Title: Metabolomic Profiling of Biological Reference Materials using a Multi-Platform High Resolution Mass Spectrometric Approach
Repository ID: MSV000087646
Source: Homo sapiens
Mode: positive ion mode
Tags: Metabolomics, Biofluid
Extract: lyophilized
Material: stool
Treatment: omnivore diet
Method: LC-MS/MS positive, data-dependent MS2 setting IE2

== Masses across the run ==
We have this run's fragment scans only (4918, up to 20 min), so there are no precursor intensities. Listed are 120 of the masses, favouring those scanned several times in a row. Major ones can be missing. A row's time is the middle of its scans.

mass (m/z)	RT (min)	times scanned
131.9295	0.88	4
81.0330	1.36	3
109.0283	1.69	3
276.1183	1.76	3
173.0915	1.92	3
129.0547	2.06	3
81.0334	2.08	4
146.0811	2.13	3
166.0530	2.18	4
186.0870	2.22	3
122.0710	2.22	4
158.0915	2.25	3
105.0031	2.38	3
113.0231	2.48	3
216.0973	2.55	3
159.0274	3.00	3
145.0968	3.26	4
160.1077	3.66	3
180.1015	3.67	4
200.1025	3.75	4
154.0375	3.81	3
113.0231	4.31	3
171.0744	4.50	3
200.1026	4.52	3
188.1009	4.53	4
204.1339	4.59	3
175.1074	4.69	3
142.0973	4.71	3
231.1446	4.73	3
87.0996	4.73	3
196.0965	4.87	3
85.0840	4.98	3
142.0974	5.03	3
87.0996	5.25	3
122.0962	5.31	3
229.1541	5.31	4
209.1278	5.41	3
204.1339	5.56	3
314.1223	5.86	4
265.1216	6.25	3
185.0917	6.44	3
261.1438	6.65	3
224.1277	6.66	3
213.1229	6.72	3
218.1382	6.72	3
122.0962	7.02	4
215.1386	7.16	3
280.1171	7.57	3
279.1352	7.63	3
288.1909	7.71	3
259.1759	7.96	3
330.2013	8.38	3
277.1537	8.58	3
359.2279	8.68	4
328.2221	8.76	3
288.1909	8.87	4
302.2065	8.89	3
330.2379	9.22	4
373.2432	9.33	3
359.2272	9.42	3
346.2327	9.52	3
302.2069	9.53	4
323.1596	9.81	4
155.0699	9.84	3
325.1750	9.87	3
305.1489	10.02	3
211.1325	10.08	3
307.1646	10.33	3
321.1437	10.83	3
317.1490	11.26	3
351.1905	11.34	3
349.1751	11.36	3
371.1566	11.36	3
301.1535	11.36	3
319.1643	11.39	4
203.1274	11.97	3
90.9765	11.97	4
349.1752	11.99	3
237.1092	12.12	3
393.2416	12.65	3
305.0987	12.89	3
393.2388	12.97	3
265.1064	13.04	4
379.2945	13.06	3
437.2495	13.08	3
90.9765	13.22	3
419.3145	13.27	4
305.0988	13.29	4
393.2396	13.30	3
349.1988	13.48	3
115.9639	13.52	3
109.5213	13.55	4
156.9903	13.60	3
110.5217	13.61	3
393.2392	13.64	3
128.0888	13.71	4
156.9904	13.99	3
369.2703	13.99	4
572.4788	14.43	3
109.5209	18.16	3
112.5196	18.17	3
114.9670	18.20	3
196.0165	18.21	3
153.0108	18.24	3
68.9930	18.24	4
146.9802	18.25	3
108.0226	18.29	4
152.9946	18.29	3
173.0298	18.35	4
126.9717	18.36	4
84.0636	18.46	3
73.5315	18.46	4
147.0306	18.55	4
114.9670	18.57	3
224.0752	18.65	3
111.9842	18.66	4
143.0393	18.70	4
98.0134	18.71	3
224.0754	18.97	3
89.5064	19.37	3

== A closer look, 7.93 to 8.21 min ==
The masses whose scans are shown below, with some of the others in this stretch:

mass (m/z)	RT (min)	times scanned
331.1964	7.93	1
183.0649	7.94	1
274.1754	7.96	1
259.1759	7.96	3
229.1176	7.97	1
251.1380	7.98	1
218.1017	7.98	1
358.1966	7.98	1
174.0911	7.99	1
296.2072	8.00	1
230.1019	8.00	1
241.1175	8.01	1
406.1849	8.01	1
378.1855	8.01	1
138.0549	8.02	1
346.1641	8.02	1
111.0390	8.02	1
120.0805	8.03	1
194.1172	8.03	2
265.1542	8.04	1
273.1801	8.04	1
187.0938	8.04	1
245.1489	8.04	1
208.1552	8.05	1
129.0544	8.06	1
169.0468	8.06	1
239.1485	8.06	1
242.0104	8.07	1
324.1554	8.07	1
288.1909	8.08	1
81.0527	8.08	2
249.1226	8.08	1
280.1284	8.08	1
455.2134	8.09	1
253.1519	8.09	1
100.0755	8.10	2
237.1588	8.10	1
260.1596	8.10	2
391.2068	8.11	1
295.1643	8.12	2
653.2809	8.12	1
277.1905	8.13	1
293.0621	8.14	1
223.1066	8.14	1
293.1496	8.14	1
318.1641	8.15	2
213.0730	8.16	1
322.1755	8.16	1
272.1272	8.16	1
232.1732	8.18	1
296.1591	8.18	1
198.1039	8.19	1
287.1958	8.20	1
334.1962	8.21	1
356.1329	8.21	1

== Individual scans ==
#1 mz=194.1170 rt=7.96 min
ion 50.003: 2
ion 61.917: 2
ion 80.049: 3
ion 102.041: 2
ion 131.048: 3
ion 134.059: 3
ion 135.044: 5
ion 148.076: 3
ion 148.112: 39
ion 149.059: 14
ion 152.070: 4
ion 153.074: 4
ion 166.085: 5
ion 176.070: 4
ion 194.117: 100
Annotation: Likely formula C11H15NO2 ([M+H]+, ion C11H16NO2+). Class: Carboxylic acids and derivatives.
Chance of each structure for C11H15NO2 [M+H]+: 2-(ethylamino)-3-phenylpropanoic acid, CCNC(Cc1ccccc1)C(=O)O, p=0.11; N,N-Dimethyl-phenylalanine, CN(C)C(Cc1ccccc1)C(=O)O, p=0.09; not listed, p=0.80
Peak assignments: m/z 194.117 precursor; m/z 166.085 C9H12NO2+ loss of C2H4; m/z 152.070 C8H10NO2+ loss of C3H6; m/z 149.059 C9H9O2+ loss of C2H7N; m/z 148.112 C10H14N+ loss of CH2O2; m/z 148.076 C9H10NO+ loss of C2H6O; m/z 135.044 C8H7O2+ loss of C3H9N; m/z 134.059 C8H8NO+ loss of C3H8O; m/z 131.048 C9H7O+; m/z 80.049 C5H6N+; m/z 50.003 C3N+

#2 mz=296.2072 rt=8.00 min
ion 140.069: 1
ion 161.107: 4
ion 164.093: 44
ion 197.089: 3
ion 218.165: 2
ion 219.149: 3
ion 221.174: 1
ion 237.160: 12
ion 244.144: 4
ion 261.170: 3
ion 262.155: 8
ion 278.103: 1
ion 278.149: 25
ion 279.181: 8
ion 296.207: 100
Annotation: Losses from the precursor: NH3 to 279.181. By mass alone: 164.093 C7H10N5+, 161.107 C10H13N2+. No formula scored well. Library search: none.

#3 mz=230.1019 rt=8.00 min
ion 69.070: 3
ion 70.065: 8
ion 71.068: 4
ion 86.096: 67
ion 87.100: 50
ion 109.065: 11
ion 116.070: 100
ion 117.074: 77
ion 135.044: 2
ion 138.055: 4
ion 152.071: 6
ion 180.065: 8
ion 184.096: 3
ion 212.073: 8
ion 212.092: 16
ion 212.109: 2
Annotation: Likely formula C10H15NO5 ([M+H]+, ion C10H16NO5+). Class: Carboxylic acids and derivatives.
Chance of each structure for C10H15NO5 [M+H]+: 1-(4-carboxybutanoyl)pyrrolidine-2-carboxylic acid, O=C(O)CCCC(=O)N1CCCC1C(=O)O, p=0.16; CC(CC(=O)O)C(=O)N1CCCC1C(=O)O, p=0.16; 1-[(3R)-3-carboxybutanoyl]pyrrolidine-2-carboxylic acid, CC(CC(=O)N1CCCC1C(=O)O)C(=O)O, p=0.16; not listed, p=0.52
Peak assignments: m/z 212.092 C10H14NO4+ loss of H2O; m/z 180.065 C9H10NO3+; m/z 152.071 C8H10NO2+ loss of C2H6O3; m/z 138.055 C7H8NO2+ loss of C3H8O3; m/z 116.070 C5H10NO2+; m/z 109.065 C7H9O+; m/z 86.096 C5H12N+; m/z 70.065 C4H8N+

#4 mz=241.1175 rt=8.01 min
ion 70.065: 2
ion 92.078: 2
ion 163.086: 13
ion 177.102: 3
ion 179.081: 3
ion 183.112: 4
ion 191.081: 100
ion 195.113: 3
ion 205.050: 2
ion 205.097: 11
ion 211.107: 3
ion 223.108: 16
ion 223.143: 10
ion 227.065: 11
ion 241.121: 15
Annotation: Likely formula C11H16N2O4 ([M+H]+, ion C11H17N2O4+).
Peak assignments: m/z 241.121 precursor; m/z 223.108 C11H15N2O3+ loss of H2O; m/z 205.097 C11H13N2O2+ loss of 2 H2O; m/z 191.081 C10H11N2O2+; m/z 183.112 C9H15N2O2+ loss of C2H2O2; m/z 163.086 C9H11N2O+ loss of C2H6O3

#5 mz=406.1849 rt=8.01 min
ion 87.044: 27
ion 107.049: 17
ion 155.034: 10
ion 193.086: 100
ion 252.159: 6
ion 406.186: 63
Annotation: Tentative composition C21H28NO7+.
Peak assignments: m/z 406.186 precursor; m/z 252.159 C14H22NO3+; m/z 193.086 C11H13O3+; m/z 155.034 C7H7O4+; m/z 107.049 C7H7O+; m/z 87.044 C4H7O2+

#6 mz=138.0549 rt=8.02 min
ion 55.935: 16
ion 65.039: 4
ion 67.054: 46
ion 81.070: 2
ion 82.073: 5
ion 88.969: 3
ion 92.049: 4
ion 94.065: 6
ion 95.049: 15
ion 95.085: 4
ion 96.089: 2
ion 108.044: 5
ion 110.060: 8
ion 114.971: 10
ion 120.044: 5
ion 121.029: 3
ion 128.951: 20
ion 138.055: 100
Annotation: The ion is C7H8NO2+.
Peak assignments: m/z 138.055 precursor; m/z 121.029 C7H5O2+ loss of NH3; m/z 120.044 C7H6NO+ loss of H2O; m/z 110.060 C6H8NO+ loss of CO; m/z 108.044 C6H6NO+ loss of CH2O; m/z 95.049 C6H7O+ loss of HNCO; m/z 94.065 C6H8N+ loss of CO2; m/z 92.049 C6H6N+ loss of CH2O2; m/z 67.054 C5H7+ loss of C2HNO2; m/z 65.039 C5H5+ loss of C2H3NO2

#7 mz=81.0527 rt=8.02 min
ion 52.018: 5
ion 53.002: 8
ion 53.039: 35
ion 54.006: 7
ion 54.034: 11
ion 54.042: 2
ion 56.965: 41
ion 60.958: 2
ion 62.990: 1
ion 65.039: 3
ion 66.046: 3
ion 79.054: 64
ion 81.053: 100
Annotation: No formula scored well. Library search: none.

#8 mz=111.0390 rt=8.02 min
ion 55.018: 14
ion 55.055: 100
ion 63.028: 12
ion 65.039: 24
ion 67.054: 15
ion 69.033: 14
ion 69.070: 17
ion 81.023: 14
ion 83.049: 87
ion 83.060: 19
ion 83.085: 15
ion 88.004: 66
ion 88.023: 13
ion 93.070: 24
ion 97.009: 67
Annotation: No formula scored well. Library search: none.

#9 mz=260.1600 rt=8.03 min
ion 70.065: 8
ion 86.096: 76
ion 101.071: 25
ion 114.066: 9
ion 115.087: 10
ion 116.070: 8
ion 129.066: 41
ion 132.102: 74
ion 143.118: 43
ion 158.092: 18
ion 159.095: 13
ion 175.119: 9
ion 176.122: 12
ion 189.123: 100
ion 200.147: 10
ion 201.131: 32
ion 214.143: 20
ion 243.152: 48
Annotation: Likely formula C11H21N3O4 ([M+H]+, ion C11H22N3O4+). Class: Polypeptides.
Chance of each structure for C11H21N3O4 [M+H]+: Ala-Gly-Leu, CC(C)CC(NC(=O)CNC(=O)C(C)N)C(=O)O, p=0.45; Ala-Gly-Ile, CCC(C)C(NC(=O)CNC(=O)C(C)N)C(=O)O, p=0.07; not listed, p=0.48
Peak assignments: m/z 189.123 C8H17N2O3+ loss of C3H5NO; m/z 158.092 C6H12N3O2+; m/z 143.118 C7H15N2O+; m/z 132.102 C6H14NO2+; m/z 129.066 C5H9N2O2+; m/z 116.070 C5H10NO2+; m/z 115.087 C5H11N2O+; m/z 114.066 C4H8N3O+; m/z 101.071 C4H9N2O+; m/z 86.096 C5H12N+; m/z 70.065 C4H8N+

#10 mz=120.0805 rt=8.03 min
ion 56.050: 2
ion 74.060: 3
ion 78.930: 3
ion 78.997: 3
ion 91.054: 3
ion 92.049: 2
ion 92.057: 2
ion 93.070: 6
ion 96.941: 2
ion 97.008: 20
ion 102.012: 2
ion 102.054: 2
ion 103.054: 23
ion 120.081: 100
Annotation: The ion is C8H10N+. Possibly formed in the source.
Peak assignments: m/z 120.081 precursor; m/z 103.054 C8H7+ loss of NH3; m/z 93.070 C7H9+ loss of HCN; m/z 92.049 C6H6N+ loss of C2H4; m/z 91.054 C7H7+ loss of CH3N; m/z 56.050 C3H6N+ loss of C5H4

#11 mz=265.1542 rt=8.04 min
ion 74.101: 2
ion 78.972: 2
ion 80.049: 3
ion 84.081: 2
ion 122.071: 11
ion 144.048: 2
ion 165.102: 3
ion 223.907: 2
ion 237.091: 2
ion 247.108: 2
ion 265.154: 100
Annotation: The ion is C14H21N2O3+. Another ion of the same compound would help confirm this.

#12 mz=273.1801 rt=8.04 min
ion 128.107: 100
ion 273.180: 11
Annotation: Likely formula C13H24N2O4 ([M+H]+, ion C13H25N2O4+). Class: Carboxylic acids and derivatives.
Chance of each structure for C13H24N2O4 [M+H]+: CC1CN(CC(=O)NC(C(=O)O)C(C)C)CC(C)O1, p=0.15; not listed, p=0.85
Peak assignments: m/z 273.180 precursor; m/z 128.107 C7H14NO+

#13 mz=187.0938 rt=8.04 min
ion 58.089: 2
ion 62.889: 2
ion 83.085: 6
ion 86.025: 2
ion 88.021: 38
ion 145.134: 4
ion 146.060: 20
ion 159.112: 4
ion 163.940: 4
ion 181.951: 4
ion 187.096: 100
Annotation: No formula scored well. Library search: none.

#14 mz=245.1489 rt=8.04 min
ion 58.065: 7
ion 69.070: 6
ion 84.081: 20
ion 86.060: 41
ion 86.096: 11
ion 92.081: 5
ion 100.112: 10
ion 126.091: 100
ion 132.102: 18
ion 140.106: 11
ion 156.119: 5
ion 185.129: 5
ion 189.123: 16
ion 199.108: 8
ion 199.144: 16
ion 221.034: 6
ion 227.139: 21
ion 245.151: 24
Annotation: Likely formula C11H20N2O4 ([M+H]+, ion C11H21N2O4+). Class: Carboxylic acids and derivatives.
Chance of each structure for C11H20N2O4 [M+H]+: Hydroxyprolyl-Isoleucine, CCC(C)C(NC(=O)C1CC(O)CN1)C(=O)O, p=0.08; hydroxyprolyl-l-leucine, CC(C)CC(NC(=O)C1CC(O)CN1)C(=O)O, p=0.07; not listed, p=0.85
Peak assignments: m/z 245.151 precursor; m/z 227.139 C11H19N2O3+ loss of H2O; m/z 199.144 C10H19N2O2+ loss of CH2O2; m/z 199.108 C9H15N2O3+ loss of C2H6O; m/z 189.123 C8H17N2O3+ loss of C3H4O; m/z 185.129 C9H17N2O2+ loss of C2H4O2; m/z 140.106 C8H14NO+; m/z 132.102 C6H14NO2+; m/z 126.091 C7H12NO+; m/z 100.112 C6H14N+; m/z 86.096 C5H12N+; m/z 86.060 C4H8NO+; m/z 84.081 C5H10N+; m/z 69.070 C5H9+; m/z 58.065 C3H8N+

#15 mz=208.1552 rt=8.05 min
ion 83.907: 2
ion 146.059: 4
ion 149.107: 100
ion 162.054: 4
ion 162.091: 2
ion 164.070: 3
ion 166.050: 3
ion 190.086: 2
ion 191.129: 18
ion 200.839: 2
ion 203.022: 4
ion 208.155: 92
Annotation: Likely formula C10H17N5 ([M+H]+, ion C10H18N5+).
Chance of each structure for C10H17N5 [M+H]+: 2-[4-(pyridin-2-ylamino)butyl]guanidine, NC(N)=NCCCCNc1ccccn1, p=0.16; Cc1cc(N)nc(CCCN=C(N)N)c1 (in silico), p=0.03; not listed, p=0.81
Peak assignments: m/z 208.155 precursor; m/z 191.129 C10H15N4+ loss of NH3; m/z 149.107 C9H13N2+ loss of CH5N3

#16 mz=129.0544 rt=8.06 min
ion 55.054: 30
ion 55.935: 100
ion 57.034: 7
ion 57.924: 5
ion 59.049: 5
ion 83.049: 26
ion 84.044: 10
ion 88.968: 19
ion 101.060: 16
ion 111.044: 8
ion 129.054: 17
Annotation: Tentative composition C6H9O3+.

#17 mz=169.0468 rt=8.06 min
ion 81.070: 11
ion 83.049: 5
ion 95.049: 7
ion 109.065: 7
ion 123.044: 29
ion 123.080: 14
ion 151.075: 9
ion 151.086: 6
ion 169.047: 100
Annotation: Tentative composition C6H10NaO4+. Another ion of the same compound would help confirm this.

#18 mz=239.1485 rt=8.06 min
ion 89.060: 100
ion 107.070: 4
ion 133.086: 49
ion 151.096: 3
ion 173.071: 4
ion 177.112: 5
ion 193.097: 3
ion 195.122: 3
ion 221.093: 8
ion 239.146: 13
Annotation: Tentatively pentaethylene glycol, OCCOCCOCCOCCOCCO (C10H22O6, [M+H]+). Class: Organooxygen compounds.
Chance of each structure for C10H22O6 [M+H]+: pentaethylene glycol, OCCOCCOCCOCCOCCO, p=0.56; not listed, p=0.44
Peak assignments: m/z 239.146 precursor; m/z 177.112 C8H17O4+ loss of C2H6O2; m/z 133.086 C6H13O3+; m/z 107.070 C4H11O3+; m/z 89.060 C4H9O2+

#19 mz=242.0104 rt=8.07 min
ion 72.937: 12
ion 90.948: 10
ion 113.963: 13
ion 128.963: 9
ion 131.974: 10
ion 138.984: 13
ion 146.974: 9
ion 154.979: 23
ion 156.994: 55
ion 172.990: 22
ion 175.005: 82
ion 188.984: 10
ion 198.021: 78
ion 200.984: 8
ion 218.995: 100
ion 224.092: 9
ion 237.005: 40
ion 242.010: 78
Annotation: Reads as iron adduct ion (FeC8H12NO4+).

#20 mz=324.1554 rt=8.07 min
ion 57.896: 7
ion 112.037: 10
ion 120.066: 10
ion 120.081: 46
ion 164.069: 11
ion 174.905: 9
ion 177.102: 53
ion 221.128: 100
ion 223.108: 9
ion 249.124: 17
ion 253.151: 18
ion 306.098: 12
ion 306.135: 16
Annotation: Tentatively Phe-Ser-Ala, CC(NC(=O)C(CO)NC(=O)C(N)Cc1ccccc1)C(=O)O or a related isomer (C15H21N3O5, [M+H]+). This scan alone may not settle the call.
Peak assignments: m/z 249.124 C13H17N2O3+ loss of C2H5NO2; m/z 223.108 C11H15N2O3+; m/z 221.128 C12H17N2O2+; m/z 177.102 C10H13N2O+; m/z 120.081 C8H10N+; m/z 120.066 C4H10NO3+

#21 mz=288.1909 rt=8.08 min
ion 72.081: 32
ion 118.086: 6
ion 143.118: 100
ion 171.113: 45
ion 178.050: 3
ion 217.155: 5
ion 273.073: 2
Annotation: [M+H]+ of C13H25N3O4; probably Ala-Val-Val, CC(N)C(=O)NC(C(=O)NC(C(=O)O)C(C)C)C(C)C or a near isomer. Class: Polypeptides.
Peak assignments: m/z 217.155 C10H21N2O3+ loss of C3H5NO; m/z 171.113 C8H15N2O2+; m/z 143.118 C7H15N2O+; m/z 118.086 C5H12NO2+; m/z 72.081 C4H10N+

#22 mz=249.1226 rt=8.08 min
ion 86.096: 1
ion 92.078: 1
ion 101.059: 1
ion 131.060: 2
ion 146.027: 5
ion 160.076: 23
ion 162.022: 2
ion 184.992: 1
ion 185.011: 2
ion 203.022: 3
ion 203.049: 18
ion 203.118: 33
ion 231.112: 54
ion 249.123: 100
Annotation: Likely formula C13H16N2O3 ([M+H]+, ion C13H17N2O3+).
Peak assignments: m/z 249.123 precursor; m/z 231.112 C13H15N2O2+ loss of H2O; m/z 203.118 C12H15N2O+ loss of CH2O2; m/z 160.076 C10H10NO+ loss of C3H7NO2

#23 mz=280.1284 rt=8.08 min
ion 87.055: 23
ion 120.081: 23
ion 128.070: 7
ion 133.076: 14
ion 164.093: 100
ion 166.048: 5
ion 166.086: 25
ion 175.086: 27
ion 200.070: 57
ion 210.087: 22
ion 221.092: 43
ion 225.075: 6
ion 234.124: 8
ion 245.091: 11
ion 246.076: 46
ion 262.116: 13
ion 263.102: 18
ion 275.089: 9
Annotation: Losses from the precursor: NH3 to 263.102, H2O + NH3 to 245.091. By mass alone: 164.093 C7H10N5+, 133.076 C8H9N2+, 128.070 C6H10NO2+, 120.081 C8H10N+, 87.055 C3H7N2O+. Often a marker: 120.081 (phenylalanine immonium); isomers are possible. No formula scored well. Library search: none.

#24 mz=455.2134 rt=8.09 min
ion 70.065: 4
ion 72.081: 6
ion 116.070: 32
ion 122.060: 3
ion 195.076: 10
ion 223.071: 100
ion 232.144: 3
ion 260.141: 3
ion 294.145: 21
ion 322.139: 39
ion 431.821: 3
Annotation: By mass alone: 116.070 C5H10NO2+, 72.081 C4H10N+. Tentative formulas, best first: C20H31N4O8+ 0.11. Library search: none.

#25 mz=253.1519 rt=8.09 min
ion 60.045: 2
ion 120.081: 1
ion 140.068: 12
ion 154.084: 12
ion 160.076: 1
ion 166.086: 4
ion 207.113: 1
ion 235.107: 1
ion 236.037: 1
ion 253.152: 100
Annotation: The ion is C11H22N2NaO3+. Another ion of the same compound would help confirm this.
Peak assignments: m/z 253.152 precursor; m/z 166.086 C9H12NO2+; m/z 154.084 C6H13NNaO2+ loss of C5H9NO; m/z 140.068 C5H11NNaO2+; m/z 120.081 C8H10N+; m/z 60.045 C2H6NO+

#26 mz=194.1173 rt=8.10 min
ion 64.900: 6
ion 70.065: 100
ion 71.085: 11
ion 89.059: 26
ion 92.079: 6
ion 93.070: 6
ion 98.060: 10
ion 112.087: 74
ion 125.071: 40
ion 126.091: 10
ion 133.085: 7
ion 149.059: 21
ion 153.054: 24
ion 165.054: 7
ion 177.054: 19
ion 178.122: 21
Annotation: Likely formula C11H15NO2 ([M+H]+, ion C11H16NO2+).
Peak assignments: m/z 149.059 C9H9O2+ loss of C2H7N; m/z 126.091 C7H12NO+ loss of C4H4O; m/z 98.060 C5H8NO+ loss of C6H8O; m/z 93.070 C7H9+; m/z 71.085 C5H11+; m/z 70.065 C4H8N+

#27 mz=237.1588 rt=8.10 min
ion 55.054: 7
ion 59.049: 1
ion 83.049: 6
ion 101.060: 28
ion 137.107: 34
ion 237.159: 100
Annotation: The ion is C13H21N2O2+.
Peak assignments: m/z 237.159 precursor; m/z 137.107 C8H13N2+; m/z 101.060 C5H9O2+; m/z 83.049 C5H7O+; m/z 55.054 C4H7+

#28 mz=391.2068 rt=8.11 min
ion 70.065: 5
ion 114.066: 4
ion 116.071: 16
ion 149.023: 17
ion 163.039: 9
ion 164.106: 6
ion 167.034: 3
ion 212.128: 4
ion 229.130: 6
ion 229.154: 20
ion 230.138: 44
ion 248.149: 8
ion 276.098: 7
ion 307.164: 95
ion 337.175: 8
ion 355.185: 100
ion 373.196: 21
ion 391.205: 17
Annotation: Likely formula C17H30N2O8 ([M+H]+, ion C17H31N2O8+). Class: Carboxylic acids and derivatives.
Chance of each structure for C17H30N2O8 [M+H]+: CC(C)CC(NCC(=O)C(O)C(O)C(O)CO)C(=O)N1CCCC1C(=O)O (in silico), p=0.15; not listed, p=0.85
Peak assignments: m/z 391.205 precursor; m/z 373.196 C17H29N2O7+ loss of H2O; m/z 355.185 C17H27N2O6+ loss of 2 H2O; m/z 337.175 C17H25N2O5+ loss of 3 H2O; m/z 307.164 C16H23N2O4+; m/z 248.149 C11H22NO5+; m/z 230.138 C11H20NO4+; m/z 229.154 C11H21N2O3+; m/z 164.106 C10H14NO+; m/z 163.039 C9H7O3+; m/z 149.023 C8H5O3+; m/z 116.071 C5H10NO2+; m/z 70.065 C4H8N+

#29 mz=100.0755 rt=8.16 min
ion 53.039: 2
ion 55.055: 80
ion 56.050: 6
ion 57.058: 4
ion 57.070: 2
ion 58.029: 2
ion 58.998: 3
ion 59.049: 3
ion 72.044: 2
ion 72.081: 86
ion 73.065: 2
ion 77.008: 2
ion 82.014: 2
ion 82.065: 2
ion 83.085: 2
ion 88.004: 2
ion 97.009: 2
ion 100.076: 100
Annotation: The ion is C5H10NO+. Possibly formed in the source.
Peak assignments: m/z 100.076 precursor; m/z 72.081 C4H10N+ loss of CO; m/z 56.050 C3H6N+ loss of C2H4O; m/z 55.055 C4H7+ loss of CH3NO

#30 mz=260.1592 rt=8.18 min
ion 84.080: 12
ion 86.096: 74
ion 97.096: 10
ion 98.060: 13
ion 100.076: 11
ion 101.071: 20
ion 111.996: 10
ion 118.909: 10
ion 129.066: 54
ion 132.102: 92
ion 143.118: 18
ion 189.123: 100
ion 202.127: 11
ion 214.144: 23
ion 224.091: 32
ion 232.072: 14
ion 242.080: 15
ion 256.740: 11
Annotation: Likely formula C11H21N3O4 ([M+H]+, ion C11H22N3O4+). Class: Polypeptides.
Chance of each structure for C11H21N3O4 [M+H]+: Ala-Gly-Leu, CC(C)CC(NC(=O)CNC(=O)C(C)N)C(=O)O, p=0.45; Ala-Gly-Ile, CCC(C)C(NC(=O)CNC(=O)C(C)N)C(=O)O, p=0.07; not listed, p=0.48
Peak assignments: m/z 189.123 C8H17N2O3+ loss of C3H5NO; m/z 143.118 C7H15N2O+; m/z 132.102 C6H14NO2+; m/z 129.066 C5H9N2O2+; m/z 101.071 C4H9N2O+; m/z 100.076 C5H10NO+; m/z 98.060 C5H8NO+; m/z 86.096 C5H12N+; m/z 84.080 C5H10N+

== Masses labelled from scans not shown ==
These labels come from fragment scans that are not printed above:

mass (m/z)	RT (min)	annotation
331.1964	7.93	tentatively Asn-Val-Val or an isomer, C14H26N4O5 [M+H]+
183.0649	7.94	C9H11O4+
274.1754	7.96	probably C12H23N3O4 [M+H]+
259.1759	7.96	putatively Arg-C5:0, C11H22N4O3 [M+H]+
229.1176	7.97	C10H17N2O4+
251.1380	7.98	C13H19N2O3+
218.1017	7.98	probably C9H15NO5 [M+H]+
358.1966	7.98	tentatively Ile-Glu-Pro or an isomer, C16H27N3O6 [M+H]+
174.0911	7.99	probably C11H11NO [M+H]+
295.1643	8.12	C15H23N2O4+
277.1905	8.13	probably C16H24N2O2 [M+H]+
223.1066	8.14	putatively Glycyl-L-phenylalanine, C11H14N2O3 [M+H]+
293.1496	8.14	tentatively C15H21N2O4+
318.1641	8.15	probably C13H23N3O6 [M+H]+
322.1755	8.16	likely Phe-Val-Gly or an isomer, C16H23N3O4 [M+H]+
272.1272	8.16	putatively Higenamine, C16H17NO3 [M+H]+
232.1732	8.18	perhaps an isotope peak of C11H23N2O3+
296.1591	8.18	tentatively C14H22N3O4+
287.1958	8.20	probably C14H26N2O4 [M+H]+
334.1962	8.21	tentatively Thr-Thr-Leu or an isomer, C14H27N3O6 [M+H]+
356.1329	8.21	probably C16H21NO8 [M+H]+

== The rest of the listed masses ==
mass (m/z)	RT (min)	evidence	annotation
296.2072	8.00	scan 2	unknown
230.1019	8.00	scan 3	probably C10H15NO5 [M+H]+
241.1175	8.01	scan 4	probably C11H16N2O4 [M+H]+
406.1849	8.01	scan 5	tentatively C21H28NO7+
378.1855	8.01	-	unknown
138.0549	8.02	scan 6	C7H8NO2+
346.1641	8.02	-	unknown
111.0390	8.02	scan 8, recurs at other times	unknown (perhaps background, or a peak's tail)
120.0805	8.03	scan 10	C8H10N+
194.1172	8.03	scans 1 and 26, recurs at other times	probably C11H15NO2 [M+H]+ (perhaps background, or a peak's tail)
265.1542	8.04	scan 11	probably C14H21N2O3+
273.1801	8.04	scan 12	probably C13H24N2O4 [M+H]+
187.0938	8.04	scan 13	unknown
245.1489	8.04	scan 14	probably C11H20N2O4 [M+H]+
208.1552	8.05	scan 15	probably C10H17N5 [M+H]+
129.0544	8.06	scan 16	tentatively C6H9O3+
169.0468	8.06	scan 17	tentatively C6H10NaO4+
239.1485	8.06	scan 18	tentatively pentaethylene glycol, C10H22O6 [M+H]+, usually a lab contaminant
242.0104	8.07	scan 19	probably an iron adduct ion
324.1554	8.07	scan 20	tentatively Phe-Ser-Ala or an isomer, C15H21N3O5 [M+H]+
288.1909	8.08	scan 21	likely Ala-Val-Val or an isomer, C13H25N3O4 [M+H]+
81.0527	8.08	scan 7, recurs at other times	unknown (perhaps background, or a peak's tail)
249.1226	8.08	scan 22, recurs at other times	probably C13H16N2O3 [M+H]+ (perhaps background, or a peak's tail)
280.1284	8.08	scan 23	unknown
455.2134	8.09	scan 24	unknown
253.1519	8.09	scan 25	probably C11H22N2NaO3+
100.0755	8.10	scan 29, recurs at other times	C5H10NO+ (perhaps background, or a peak's tail)
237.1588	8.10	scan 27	C13H21N2O2+
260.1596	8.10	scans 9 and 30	probably C11H21N3O4 [M+H]+
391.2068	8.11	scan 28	probably C17H30N2O8 [M+H]+
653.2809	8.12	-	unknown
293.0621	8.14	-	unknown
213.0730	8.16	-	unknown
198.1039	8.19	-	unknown